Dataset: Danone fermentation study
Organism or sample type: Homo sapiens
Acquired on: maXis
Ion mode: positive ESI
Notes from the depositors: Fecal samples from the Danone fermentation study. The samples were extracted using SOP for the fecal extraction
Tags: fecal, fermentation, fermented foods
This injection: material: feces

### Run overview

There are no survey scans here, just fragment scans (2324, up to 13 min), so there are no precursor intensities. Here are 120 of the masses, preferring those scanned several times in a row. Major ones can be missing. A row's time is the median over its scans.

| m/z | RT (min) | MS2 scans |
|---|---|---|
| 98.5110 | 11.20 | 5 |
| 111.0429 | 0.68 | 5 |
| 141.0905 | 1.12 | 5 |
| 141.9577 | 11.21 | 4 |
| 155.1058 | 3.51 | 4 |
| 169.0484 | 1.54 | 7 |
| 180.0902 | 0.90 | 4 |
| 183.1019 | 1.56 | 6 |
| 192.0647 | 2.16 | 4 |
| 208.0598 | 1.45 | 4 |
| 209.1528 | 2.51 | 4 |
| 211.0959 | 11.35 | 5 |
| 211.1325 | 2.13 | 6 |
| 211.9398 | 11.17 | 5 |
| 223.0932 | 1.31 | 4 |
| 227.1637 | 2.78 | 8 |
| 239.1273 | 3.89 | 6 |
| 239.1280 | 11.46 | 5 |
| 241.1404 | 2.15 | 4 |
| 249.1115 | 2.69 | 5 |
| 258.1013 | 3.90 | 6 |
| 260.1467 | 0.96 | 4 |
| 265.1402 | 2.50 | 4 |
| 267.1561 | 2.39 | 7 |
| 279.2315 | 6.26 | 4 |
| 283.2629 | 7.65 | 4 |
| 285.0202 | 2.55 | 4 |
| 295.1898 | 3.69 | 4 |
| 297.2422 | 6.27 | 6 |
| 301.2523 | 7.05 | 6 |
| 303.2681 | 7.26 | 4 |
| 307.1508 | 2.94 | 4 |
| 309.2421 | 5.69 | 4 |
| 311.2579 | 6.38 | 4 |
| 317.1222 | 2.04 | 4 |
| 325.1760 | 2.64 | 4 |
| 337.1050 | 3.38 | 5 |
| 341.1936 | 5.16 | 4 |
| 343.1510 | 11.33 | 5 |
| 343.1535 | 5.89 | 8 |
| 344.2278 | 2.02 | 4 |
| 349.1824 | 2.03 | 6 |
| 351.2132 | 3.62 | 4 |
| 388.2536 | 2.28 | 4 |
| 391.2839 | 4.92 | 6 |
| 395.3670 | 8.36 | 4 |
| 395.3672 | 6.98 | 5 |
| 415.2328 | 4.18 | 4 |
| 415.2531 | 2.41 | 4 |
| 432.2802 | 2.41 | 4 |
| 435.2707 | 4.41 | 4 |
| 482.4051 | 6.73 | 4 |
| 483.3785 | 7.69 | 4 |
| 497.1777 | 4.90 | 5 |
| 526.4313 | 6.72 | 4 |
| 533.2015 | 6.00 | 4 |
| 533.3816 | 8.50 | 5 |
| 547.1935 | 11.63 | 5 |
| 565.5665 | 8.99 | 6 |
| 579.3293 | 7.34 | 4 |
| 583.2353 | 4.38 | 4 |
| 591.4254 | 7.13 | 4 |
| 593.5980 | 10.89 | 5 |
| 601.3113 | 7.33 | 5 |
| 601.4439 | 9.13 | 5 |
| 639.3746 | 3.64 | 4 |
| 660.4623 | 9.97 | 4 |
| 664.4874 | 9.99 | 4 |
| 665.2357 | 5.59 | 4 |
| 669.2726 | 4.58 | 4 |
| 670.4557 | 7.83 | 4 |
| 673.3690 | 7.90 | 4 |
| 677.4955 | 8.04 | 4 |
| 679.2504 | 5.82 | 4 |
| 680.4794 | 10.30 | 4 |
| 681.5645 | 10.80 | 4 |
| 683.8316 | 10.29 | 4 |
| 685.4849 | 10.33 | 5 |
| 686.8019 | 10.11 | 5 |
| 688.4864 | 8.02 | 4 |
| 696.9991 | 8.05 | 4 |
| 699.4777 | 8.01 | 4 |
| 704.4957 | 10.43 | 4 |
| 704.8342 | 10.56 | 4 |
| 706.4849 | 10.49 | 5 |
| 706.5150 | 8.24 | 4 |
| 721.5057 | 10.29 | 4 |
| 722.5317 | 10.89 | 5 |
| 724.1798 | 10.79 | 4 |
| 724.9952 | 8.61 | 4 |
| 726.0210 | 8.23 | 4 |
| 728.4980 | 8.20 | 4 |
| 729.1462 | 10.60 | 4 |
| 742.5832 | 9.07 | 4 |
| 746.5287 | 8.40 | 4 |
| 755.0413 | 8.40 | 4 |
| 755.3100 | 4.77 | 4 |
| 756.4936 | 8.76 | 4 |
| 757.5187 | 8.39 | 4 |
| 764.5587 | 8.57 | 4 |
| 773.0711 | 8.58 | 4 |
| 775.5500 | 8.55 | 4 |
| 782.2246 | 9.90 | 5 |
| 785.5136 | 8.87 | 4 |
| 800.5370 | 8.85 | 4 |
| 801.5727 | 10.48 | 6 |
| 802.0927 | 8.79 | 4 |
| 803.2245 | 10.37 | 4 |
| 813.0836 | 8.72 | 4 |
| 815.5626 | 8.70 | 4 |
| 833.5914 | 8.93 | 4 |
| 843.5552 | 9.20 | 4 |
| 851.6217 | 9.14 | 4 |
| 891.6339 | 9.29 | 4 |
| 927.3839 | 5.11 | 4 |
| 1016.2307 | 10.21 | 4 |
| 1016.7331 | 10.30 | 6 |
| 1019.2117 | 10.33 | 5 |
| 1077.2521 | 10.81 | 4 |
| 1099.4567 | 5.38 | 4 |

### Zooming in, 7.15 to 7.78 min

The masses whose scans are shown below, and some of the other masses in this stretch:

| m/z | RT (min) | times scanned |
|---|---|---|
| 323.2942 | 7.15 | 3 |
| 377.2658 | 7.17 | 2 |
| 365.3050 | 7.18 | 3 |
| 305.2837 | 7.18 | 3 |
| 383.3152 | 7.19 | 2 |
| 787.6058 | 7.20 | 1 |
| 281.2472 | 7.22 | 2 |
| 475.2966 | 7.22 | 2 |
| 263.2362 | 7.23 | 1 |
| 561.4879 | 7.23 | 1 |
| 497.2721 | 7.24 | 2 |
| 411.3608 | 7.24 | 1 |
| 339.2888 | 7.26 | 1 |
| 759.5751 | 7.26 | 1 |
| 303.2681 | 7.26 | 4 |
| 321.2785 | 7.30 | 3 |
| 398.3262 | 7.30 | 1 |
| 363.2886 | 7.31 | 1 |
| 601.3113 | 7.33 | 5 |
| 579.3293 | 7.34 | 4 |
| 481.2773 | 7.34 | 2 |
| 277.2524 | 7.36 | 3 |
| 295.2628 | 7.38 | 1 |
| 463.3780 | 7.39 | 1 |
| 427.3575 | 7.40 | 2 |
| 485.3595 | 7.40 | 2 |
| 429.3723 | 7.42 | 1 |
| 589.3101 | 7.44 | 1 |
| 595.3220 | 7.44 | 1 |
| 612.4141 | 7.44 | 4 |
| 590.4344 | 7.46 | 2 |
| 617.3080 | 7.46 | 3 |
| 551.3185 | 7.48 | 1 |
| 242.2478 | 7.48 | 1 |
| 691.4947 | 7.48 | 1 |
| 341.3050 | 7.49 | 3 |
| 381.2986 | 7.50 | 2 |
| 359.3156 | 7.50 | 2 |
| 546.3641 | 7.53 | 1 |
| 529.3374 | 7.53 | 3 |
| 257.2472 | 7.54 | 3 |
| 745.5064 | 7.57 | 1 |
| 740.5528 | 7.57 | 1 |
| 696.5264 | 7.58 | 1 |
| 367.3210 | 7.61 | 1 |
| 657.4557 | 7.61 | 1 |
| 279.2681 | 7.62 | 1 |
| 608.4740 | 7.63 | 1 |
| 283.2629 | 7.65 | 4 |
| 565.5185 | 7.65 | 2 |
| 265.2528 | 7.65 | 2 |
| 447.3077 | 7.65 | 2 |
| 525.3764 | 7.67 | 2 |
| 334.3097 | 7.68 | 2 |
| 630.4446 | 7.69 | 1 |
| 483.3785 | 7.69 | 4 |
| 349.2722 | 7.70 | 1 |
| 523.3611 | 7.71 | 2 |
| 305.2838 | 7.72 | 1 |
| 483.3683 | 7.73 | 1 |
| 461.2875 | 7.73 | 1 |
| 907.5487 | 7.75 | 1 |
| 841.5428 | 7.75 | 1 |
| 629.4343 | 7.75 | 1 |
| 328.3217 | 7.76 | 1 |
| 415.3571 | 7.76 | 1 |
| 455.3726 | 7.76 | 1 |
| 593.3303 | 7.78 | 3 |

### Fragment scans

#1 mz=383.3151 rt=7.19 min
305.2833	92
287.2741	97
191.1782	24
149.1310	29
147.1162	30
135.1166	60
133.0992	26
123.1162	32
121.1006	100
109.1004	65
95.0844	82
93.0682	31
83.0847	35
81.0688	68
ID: Level 3: related to the [M+H]+ ion of Avocadene 2-acetate, C=CCCCCCCCCCCCC(O)CC(CO)OC(C)=O, with +C4H6 (+54.0470 Da). Likely C23H42O4, observed as [M+H]+. The link is tentative.
Annotated peaks:
81.0688 C6H9+
83.0847 C6H11+
95.0844 C7H11+
109.1004 C8H13+
121.1006 C9H13+
123.1162 C9H15+
135.1166 C10H15+
147.1162 C11H15+
191.1782 C14H23+
287.2741 C21H35+
305.2833 C21H37O+ loss of C2H6O3

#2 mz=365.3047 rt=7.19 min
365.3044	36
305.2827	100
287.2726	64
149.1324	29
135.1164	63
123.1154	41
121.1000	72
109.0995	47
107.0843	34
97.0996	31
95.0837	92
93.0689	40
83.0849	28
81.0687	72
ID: Comes out with scan 1, and the two masses fit one molecule, C23H42O4, as [M+H]+ there and [M+H-H2O]+ here. That would make the ion C23H41O3+.
Annotated peaks:
83.0849 C6H11+
93.0689 C7H9+
135.1164 C10H15+
149.1324 C11H17+
287.2726 C21H35+ loss of C2H6O3
305.2827 C21H37O+ loss of C2H4O2
365.3044 C23H41O3+ precursor

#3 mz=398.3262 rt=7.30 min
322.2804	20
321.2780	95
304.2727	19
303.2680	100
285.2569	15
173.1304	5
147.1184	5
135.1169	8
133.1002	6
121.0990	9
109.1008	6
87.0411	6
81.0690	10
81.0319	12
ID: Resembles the [M+NH4]+ spectrum of 1-Naphthalenepentanoic acid, decahydro-5-(methoxycarbonyl)-beta,5,8a-trimethyl-2-methylene- (C=C1CCC2C(C)(C(=O)OC)CCCC2(C)C1CCC(C)CC(=O)O, m/z 368.2795); the precursor differs by +C2H6. Ion C23H44NO4+, neutral C23H40O4. The scaffold is a hypothesis.
Annotated peaks:
81.0690 C6H9+
109.1008 C8H13+
133.1002 C10H13+
135.1169 C10H15+
285.2569 C21H33+
303.2680 C21H35O+
321.2780 C21H37O2+ loss of C2H7NO2

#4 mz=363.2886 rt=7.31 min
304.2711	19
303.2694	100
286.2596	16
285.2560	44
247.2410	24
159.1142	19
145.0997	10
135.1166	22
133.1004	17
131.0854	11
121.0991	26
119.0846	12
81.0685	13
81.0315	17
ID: Appears at about the same time as scan 3, and together they fit one molecule, C23H40O4, as [M+NH4]+ there and [M+H-H2O]+ here. That would make the ion C23H39O3+.
Annotated peaks:
119.0846 C9H11+
131.0854 C10H11+
133.1004 C10H13+
135.1166 C10H15+
247.2410 C18H31+
285.2560 C21H33+ loss of C2H6O3
303.2694 C21H35O+ loss of C2H4O2

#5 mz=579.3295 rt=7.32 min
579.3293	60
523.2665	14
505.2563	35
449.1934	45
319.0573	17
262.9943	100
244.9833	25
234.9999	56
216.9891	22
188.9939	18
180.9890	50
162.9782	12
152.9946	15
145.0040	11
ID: Best ion formula, uncertain: C28H52O10P+. (p = 0.67).
Annotated peaks:
145.0040 C5H6O3P+
152.9946 C3H6O5P+
162.9782 C4H4O5P+
180.9890 C4H6O6P+
188.9939 C6H6O5P+
216.9891 C7H6O6P+
234.9999 C7H8O7P+
244.9833 C8H6O7P+
262.9943 C8H8O8P+
449.1934 C20H34O9P+
505.2563 C24H42O9P+ loss of C4H10O
523.2665 C24H44O10P+ loss of C4H8
579.3293 C28H52O10P+ precursor

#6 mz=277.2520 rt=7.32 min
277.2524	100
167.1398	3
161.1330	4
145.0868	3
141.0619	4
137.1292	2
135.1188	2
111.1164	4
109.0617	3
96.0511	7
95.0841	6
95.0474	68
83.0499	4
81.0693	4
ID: Ion formula C19H33O+; adduct and structure open. A better scan would help confirm this.

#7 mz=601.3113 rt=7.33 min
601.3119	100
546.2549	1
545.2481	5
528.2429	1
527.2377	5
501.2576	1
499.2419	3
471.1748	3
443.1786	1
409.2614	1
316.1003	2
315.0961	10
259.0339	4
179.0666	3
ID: Likely formula C28H51O10P ([M+Na]+, ion C28H51NaO10P+). (p = 0.84).
Annotated peaks:
179.0666 C8H12NaO3+
259.0339 C8H13NaO6P+
315.0961 C12H21NaO6P+
443.1786 C19H33NaO8P+
471.1748 C20H33NaO9P+
527.2377 C24H41NaO9P+ loss of C4H10O
545.2481 C24H43NaO10P+ loss of C4H8
601.3119 C28H51NaO10P+ precursor

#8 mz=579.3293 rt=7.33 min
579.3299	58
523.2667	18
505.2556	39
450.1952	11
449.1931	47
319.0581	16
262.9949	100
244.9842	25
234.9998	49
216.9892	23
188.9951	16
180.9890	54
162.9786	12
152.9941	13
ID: Elutes with scan 7, and together they fit one molecule, C28H51O10P, as [M+Na]+ there and [M+H]+ here. The ion is then C28H52O10P+.
Annotated peaks:
152.9941 C3H6O5P+
162.9786 C4H4O5P+
180.9890 C4H6O6P+
188.9951 C6H6O5P+
216.9892 C7H6O6P+
234.9998 C7H8O7P+
244.9842 C8H6O7P+
262.9949 C8H8O8P+
449.1931 C20H34O9P+
505.2556 C24H42O9P+ loss of C4H10O
523.2667 C24H44O10P+ loss of C4H8
579.3299 C28H52O10P+ precursor

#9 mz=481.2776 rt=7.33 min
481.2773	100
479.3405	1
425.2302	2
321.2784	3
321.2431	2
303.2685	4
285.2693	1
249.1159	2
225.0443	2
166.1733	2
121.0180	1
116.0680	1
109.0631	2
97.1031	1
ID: Best ion formula, uncertain: C24H42NaO8+. This ion alone may not settle the call.

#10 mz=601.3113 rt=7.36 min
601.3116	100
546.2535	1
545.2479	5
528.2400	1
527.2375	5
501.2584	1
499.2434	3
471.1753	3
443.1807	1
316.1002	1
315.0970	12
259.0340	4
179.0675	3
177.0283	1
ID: Likely formula C28H51O10P ([M+Na]+, ion C28H51NaO10P+). (p = 0.84).
Annotated peaks:
177.0283 C4H11NaO4P+
179.0675 C8H12NaO3+
259.0340 C8H13NaO6P+
443.1807 C19H33NaO8P+
471.1753 C20H33NaO9P+
527.2375 C24H41NaO9P+ loss of C4H10O
545.2479 C24H43NaO10P+ loss of C4H8
601.3116 C28H51NaO10P+ precursor

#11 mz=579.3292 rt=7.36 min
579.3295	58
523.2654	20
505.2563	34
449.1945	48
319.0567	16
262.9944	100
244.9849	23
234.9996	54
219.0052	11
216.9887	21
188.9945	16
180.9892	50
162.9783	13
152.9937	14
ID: Comes out with scan 7, and the two masses fit one molecule, C28H51O10P, as [M+Na]+ there and [M+H]+ here. The ion is then C28H52O10P+.
Annotated peaks:
152.9937 C3H6O5P+
162.9783 C4H4O5P+
180.9892 C4H6O6P+
188.9945 C6H6O5P+
216.9887 C7H6O6P+
219.0052 C7H8O6P+
234.9996 C7H8O7P+
244.9849 C8H6O7P+
262.9944 C8H8O8P+
449.1945 C20H34O9P+
505.2563 C24H42O9P+ loss of C4H10O
523.2654 C24H44O10P+ loss of C4H8
579.3295 C28H52O10P+ precursor

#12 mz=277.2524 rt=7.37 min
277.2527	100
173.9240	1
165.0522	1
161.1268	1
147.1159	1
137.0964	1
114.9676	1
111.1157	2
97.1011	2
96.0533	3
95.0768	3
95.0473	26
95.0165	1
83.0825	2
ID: Ion formula C19H33O+; adduct and structure open. A better scan would help confirm this.

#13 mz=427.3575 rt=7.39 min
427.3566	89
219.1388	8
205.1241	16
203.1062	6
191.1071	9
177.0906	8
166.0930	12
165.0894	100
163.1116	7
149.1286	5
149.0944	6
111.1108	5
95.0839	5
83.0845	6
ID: Ion formula C29H47O2+; adduct and structure open. A better scan would help confirm this.

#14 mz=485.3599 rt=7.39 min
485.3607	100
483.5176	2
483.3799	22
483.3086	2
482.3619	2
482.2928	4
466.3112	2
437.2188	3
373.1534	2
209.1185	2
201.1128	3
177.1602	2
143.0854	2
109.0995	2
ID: Best ion formula, uncertain: C31H49O4+. A better scan would help confirm this.

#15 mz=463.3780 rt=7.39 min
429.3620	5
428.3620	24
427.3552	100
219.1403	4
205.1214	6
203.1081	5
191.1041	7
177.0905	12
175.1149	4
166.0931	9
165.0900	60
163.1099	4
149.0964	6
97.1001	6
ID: [M+H]+ of C29H50O4; a weak lead is Cc1c(C)c2c(c(C)c1O)CCC(C)(CCCC(C)CCCC(C)(O)CCCC(C)(C)O)O2 or something close to it. (p = 0.51). Likely class: Prenol lipids.
Annotated peaks:
97.1001 C7H13+
149.0964 C10H13O+
165.0900 C10H13O2+
177.0905 C11H13O2+
205.1214 C13H17O2+
427.3552 C29H47O2+ loss of 2 H2O
428.3620 C29H48O2+•
Possible structures for C29H50O4 [M+H]+ (probability):
Cc1c(C)c2c(c(C)c1O)CCC(C)(CCCC(C)CCCC(C)(O)CCCC(C)(C)O)O2 0.37
CC1=C(C)C(=O)C(CCC(C)(O)CCCC(C)CCCC(C)CCCC(C)(C)O)=C(C)C1=O 0.10
Cc1c(C)c2c(c(C)c1O)CCC(C)(CCCC(C)CC(O)CC(C)CCCC(C)(C)O)O2 0.09
Cc1c(C)c2c(c(C)c1O)CC(O)C(C)(CCCC(C)CCCC(C)CCCC(C)CO)O2 (in silico) 0.04
none of these 0.40

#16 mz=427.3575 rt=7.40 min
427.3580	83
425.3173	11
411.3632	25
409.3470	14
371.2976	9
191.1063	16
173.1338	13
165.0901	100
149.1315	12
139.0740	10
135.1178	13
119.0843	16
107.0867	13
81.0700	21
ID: Appears at about the same time as scan 15, and together they fit one molecule, C29H50O4, as [M+H]+ there and [M+H-2H2O]+ here. The ion is then C29H47O2+.
Annotated peaks:
81.0700 C6H9+
149.1315 C11H17+
165.0901 C10H13O2+
191.1063 C12H15O2+
409.3470 C29H45O+ loss of H2O
427.3580 C29H47O2+ precursor
Possible structures for C29H46O2 [M+H]+ (probability):
CC(C)=CCCC(C)=CCCC(C)CCCC1(C)CCc2c(C)c(O)c(C)c(C)c2O1 0.19
CC(=O)OC1=CCC2(C)C(=C1)CCC1C2CCC2(C)C(C(C)CCCC(C)C)CCC12 0.11
CC(=O)C1=C(O)C=C2CCC3C(CCC4(C)C(C(C)CCCC(C)C)CCC34)C2(C)C1 0.07
CC(=O)OC1=CC2CCC3C(CCC4(C)C(C(C)CCCC(C)C)CCC34)C2(C)C=C1 0.05
none of these 0.58

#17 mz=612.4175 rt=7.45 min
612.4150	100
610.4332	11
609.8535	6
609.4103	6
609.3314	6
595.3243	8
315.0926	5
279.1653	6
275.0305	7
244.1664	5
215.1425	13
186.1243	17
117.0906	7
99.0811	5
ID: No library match. Formula: undetermined. By mass alone: 99.0811 C6H11O+.

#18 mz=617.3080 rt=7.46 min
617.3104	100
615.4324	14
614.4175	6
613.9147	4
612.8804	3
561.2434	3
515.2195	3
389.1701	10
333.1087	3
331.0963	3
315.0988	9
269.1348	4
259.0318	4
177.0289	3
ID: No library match. Formula: undetermined. Losses from the precursor: C4H8 to 561.2434.

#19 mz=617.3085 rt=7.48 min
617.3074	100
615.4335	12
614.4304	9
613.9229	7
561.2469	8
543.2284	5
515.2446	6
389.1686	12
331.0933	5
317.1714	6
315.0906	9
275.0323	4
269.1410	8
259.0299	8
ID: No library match. Formula: undetermined. Losses from the precursor: C4H8 to 561.2469.

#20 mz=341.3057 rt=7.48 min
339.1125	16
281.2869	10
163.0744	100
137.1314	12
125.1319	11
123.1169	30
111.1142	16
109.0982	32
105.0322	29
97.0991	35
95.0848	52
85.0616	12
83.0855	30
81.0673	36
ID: Ion formula C21H41O3+; adduct and structure open. A better scan would help confirm this.

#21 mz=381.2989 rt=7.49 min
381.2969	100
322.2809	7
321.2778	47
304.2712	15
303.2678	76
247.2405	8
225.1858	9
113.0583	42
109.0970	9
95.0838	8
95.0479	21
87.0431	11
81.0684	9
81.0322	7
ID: Best ion formula, uncertain: C23H41O4+. A better scan would help confirm this. (p = 0.82).
Annotated peaks:
87.0431 C4H7O2+
225.1858 C14H25O2+
247.2405 C18H31+
303.2678 C21H35O+ loss of C2H6O3
321.2778 C21H37O2+ loss of C2H4O2
381.2969 C23H41O4+ precursor

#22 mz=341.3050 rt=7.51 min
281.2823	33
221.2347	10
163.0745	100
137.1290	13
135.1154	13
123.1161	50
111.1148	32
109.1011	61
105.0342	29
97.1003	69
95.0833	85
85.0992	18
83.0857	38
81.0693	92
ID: Ion formula C21H41O3+; adduct and structure open. (p = 0.98).
Annotated peaks:
81.0693 C6H9+
83.0857 C6H11+
97.1003 C7H13+
109.1011 C8H13+
123.1161 C9H15+
281.2823 C19H37O+ loss of C2H4O2

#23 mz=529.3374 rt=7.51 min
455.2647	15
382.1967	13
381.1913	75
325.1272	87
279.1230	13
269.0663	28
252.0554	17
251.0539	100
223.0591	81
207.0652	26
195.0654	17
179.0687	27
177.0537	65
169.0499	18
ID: Best ion formula, uncertain: C28H49O9+. (p = 0.68).
Annotated peaks:
169.0499 C8H9O4+
177.0537 C10H9O3+
195.0654 C10H11O4+
207.0652 C11H11O4+
223.0591 C11H11O5+
251.0539 C12H11O6+
269.0663 C12H13O7+
279.1230 C15H19O5+
455.2647 C24H39O8+ loss of C4H10O

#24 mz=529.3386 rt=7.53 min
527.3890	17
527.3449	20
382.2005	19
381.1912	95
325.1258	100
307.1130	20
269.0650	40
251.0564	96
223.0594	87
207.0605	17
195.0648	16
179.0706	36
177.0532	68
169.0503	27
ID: Best ion formula, uncertain: C28H49O9+. A better scan would help confirm this.

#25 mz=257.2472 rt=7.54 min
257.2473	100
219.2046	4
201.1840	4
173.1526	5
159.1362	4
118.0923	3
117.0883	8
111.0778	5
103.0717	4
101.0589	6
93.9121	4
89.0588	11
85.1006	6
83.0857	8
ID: Ion formula C16H33O2+; adduct and structure open.

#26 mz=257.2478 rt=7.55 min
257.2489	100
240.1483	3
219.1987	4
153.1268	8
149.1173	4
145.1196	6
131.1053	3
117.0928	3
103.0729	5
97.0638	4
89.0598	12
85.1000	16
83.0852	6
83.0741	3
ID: Likely formula C16H32O2 ([M+H]+, ion C16H33O2+).

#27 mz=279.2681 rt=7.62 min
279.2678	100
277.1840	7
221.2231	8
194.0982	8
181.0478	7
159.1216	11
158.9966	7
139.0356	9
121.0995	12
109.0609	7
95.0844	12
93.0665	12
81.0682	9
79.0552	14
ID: Ion formula C19H35O+; adduct and structure open. A better scan would help confirm this.

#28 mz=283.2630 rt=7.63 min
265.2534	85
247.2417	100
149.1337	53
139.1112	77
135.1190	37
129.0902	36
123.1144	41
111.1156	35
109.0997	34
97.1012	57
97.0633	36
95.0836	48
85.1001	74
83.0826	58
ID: Ion formula C18H35O2+; adduct and structure open. A better scan would help confirm this.

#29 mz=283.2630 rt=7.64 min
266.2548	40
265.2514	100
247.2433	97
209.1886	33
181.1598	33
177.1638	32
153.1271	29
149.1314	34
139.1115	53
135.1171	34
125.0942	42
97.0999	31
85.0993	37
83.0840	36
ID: Ion formula C18H35O2+; adduct and structure open. A better scan would help confirm this.

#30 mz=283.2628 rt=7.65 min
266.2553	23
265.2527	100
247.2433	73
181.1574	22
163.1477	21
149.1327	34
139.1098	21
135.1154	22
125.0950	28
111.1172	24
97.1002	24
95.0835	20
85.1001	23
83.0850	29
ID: Ion formula C18H35O2+; adduct and structure open. A better scan would help confirm this. (p = 0.98).
Annotated peaks:
83.0850 C6H11+
85.1001 C6H13+
97.1002 C7H13+
111.1172 C8H15+
125.0950 C8H13O+
149.1327 C11H17+
181.1574 C12H21O+
265.2527 C18H33O+ loss of H2O

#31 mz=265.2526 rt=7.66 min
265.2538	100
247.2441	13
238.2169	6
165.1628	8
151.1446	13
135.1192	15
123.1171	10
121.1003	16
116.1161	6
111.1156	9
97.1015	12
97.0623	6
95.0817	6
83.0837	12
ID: Likely formula C18H34O2 ([M+H-H2O]+, ion C18H33O+).

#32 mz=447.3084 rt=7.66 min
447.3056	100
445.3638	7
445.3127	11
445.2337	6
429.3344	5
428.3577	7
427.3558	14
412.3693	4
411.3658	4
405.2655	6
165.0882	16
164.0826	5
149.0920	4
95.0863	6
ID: Tentatively isopropyl unoprostone, CCCCCCCC(=O)CCC1C(O)CC(O)C1CC=CCCCC(=O)OC(C)C (C25H44O5, [M+Na]+).

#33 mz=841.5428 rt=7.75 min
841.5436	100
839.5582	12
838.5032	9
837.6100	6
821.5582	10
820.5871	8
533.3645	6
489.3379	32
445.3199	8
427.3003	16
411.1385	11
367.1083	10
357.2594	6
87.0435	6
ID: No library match. Formula: undetermined. By mass alone: 87.0435 C4H7O2+.

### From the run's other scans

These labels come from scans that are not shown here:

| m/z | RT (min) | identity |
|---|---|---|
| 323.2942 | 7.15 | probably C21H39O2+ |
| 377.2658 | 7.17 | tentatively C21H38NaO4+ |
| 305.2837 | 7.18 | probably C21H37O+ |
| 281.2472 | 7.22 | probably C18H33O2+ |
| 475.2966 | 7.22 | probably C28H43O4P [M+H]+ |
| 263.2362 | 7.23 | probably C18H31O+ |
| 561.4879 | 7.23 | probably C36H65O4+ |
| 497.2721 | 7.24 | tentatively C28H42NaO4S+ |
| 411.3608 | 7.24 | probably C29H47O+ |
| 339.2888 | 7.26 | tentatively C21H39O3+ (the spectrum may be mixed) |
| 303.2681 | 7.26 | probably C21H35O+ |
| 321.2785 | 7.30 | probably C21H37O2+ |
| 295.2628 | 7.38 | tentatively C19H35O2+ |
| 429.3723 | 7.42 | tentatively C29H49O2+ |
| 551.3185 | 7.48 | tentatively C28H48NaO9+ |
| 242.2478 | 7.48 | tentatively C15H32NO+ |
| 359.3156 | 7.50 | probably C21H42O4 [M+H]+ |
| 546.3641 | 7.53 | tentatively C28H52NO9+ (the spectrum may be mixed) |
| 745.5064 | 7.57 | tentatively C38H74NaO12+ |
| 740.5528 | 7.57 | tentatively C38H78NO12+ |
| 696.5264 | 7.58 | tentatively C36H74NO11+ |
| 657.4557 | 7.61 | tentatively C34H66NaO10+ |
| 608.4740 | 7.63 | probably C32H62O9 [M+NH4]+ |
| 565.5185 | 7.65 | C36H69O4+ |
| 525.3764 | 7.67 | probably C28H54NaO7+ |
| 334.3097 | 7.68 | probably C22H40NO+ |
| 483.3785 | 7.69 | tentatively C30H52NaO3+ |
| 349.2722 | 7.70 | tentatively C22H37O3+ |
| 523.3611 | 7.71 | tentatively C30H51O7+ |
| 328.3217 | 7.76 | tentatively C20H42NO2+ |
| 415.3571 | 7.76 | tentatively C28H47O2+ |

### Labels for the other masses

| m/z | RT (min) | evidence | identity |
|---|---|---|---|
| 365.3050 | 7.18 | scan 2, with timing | probably [M+H-H2O]+ of the molecule that gives 383.3152 (C23H42O4) |
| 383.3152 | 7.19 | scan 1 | probably C23H42O4 [M+H]+ |
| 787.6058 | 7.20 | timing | probably [2M+Na]+ of the molecule that gives 383.3152 (C23H42O4) |
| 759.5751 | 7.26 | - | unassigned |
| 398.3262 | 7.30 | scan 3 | probably C23H40O4 [M+NH4]+ |
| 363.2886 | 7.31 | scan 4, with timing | probably [M+H-H2O]+ of the molecule that gives 398.3262 (C23H40O4) |
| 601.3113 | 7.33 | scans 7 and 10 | probably C28H51O10P [M+Na]+ |
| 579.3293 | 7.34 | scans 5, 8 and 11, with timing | probably [M+H]+ of the molecule that gives 601.3113 (C28H51O10P) |
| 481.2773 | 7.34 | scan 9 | tentatively C24H42NaO8+ |
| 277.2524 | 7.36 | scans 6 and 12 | probably C19H33O+ |
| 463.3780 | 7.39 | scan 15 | tentatively Cc1c(C)c2c(c(C)c1O)CCC(C)(CCCC(C)CCCC(C)(O)CCCC(C)(C)O)O2 or an isomer, C29H50O4 [M+H]+ |
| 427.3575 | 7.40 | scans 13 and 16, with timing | probably [M+H-2H2O]+ of the molecule that gives 463.3780 (C29H50O4) |
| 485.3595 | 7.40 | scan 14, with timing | tentatively C31H49O4+, though it may just be [M+Na]+ of the molecule that gives 463.3780 (C29H50O4) |
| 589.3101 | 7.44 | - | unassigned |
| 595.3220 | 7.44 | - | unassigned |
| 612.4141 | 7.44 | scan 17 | unassigned |
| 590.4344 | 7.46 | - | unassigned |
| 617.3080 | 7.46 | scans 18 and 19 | unassigned |
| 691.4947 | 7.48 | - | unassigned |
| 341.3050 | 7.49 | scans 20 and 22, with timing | probably [M+H-H2O]+ of the molecule that gives 359.3156 (C21H42O4) |
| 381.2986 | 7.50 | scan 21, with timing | tentatively C23H41O4+, though it may just be [M+Na]+ of the molecule that gives 359.3156 (C21H42O4) |
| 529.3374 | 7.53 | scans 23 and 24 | tentatively C28H49O9+ |
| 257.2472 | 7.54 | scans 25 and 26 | probably C16H32O2 [M+H]+ |
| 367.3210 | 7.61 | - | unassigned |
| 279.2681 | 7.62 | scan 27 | probably C19H35O+ |
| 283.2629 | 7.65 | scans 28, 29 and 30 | probably C18H35O2+ |
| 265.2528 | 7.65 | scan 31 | probably C18H34O2 [M+H-H2O]+ |
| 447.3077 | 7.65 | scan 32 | tentatively isopropyl unoprostone, C25H44O5 [M+Na]+ |
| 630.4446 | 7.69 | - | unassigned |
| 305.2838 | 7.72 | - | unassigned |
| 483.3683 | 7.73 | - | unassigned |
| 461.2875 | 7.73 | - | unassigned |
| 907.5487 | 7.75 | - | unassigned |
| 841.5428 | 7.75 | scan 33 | unassigned |
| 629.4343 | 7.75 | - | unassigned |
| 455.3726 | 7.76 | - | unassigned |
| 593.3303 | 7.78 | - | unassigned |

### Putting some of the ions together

- At 7.19 min, 3 masses probably come from one molecule, C23H42O4: 383.3152 [M+H]+, 365.3050 [M+H-H2O]+ and 787.6058 [2M+Na]+.
- At 7.30 min, 2 masses probably come from one molecule, C23H40O4: 398.3262 [M+NH4]+ and 363.2886 [M+H-H2O]+.
- At 7.33 min, 2 masses probably come from one molecule, C28H51O10P: 601.3113 [M+Na]+ and 579.3293 [M+H]+.
- At 7.39 min, 2 masses probably come from one molecule, tentatively Cc1c(C)c2c(c(C)c1O)CCC(C)(CCCC(C)CCCC(C)(O)CCCC(C)(C)O)O2 or an isomer (C29H50O4): 463.3780 [M+H]+ and 427.3575 [M+H-2H2O]+.
- At 7.50 min, 2 masses probably come from one molecule, C21H42O4: 359.3156 [M+H]+ and 341.3050 [M+H-H2O]+.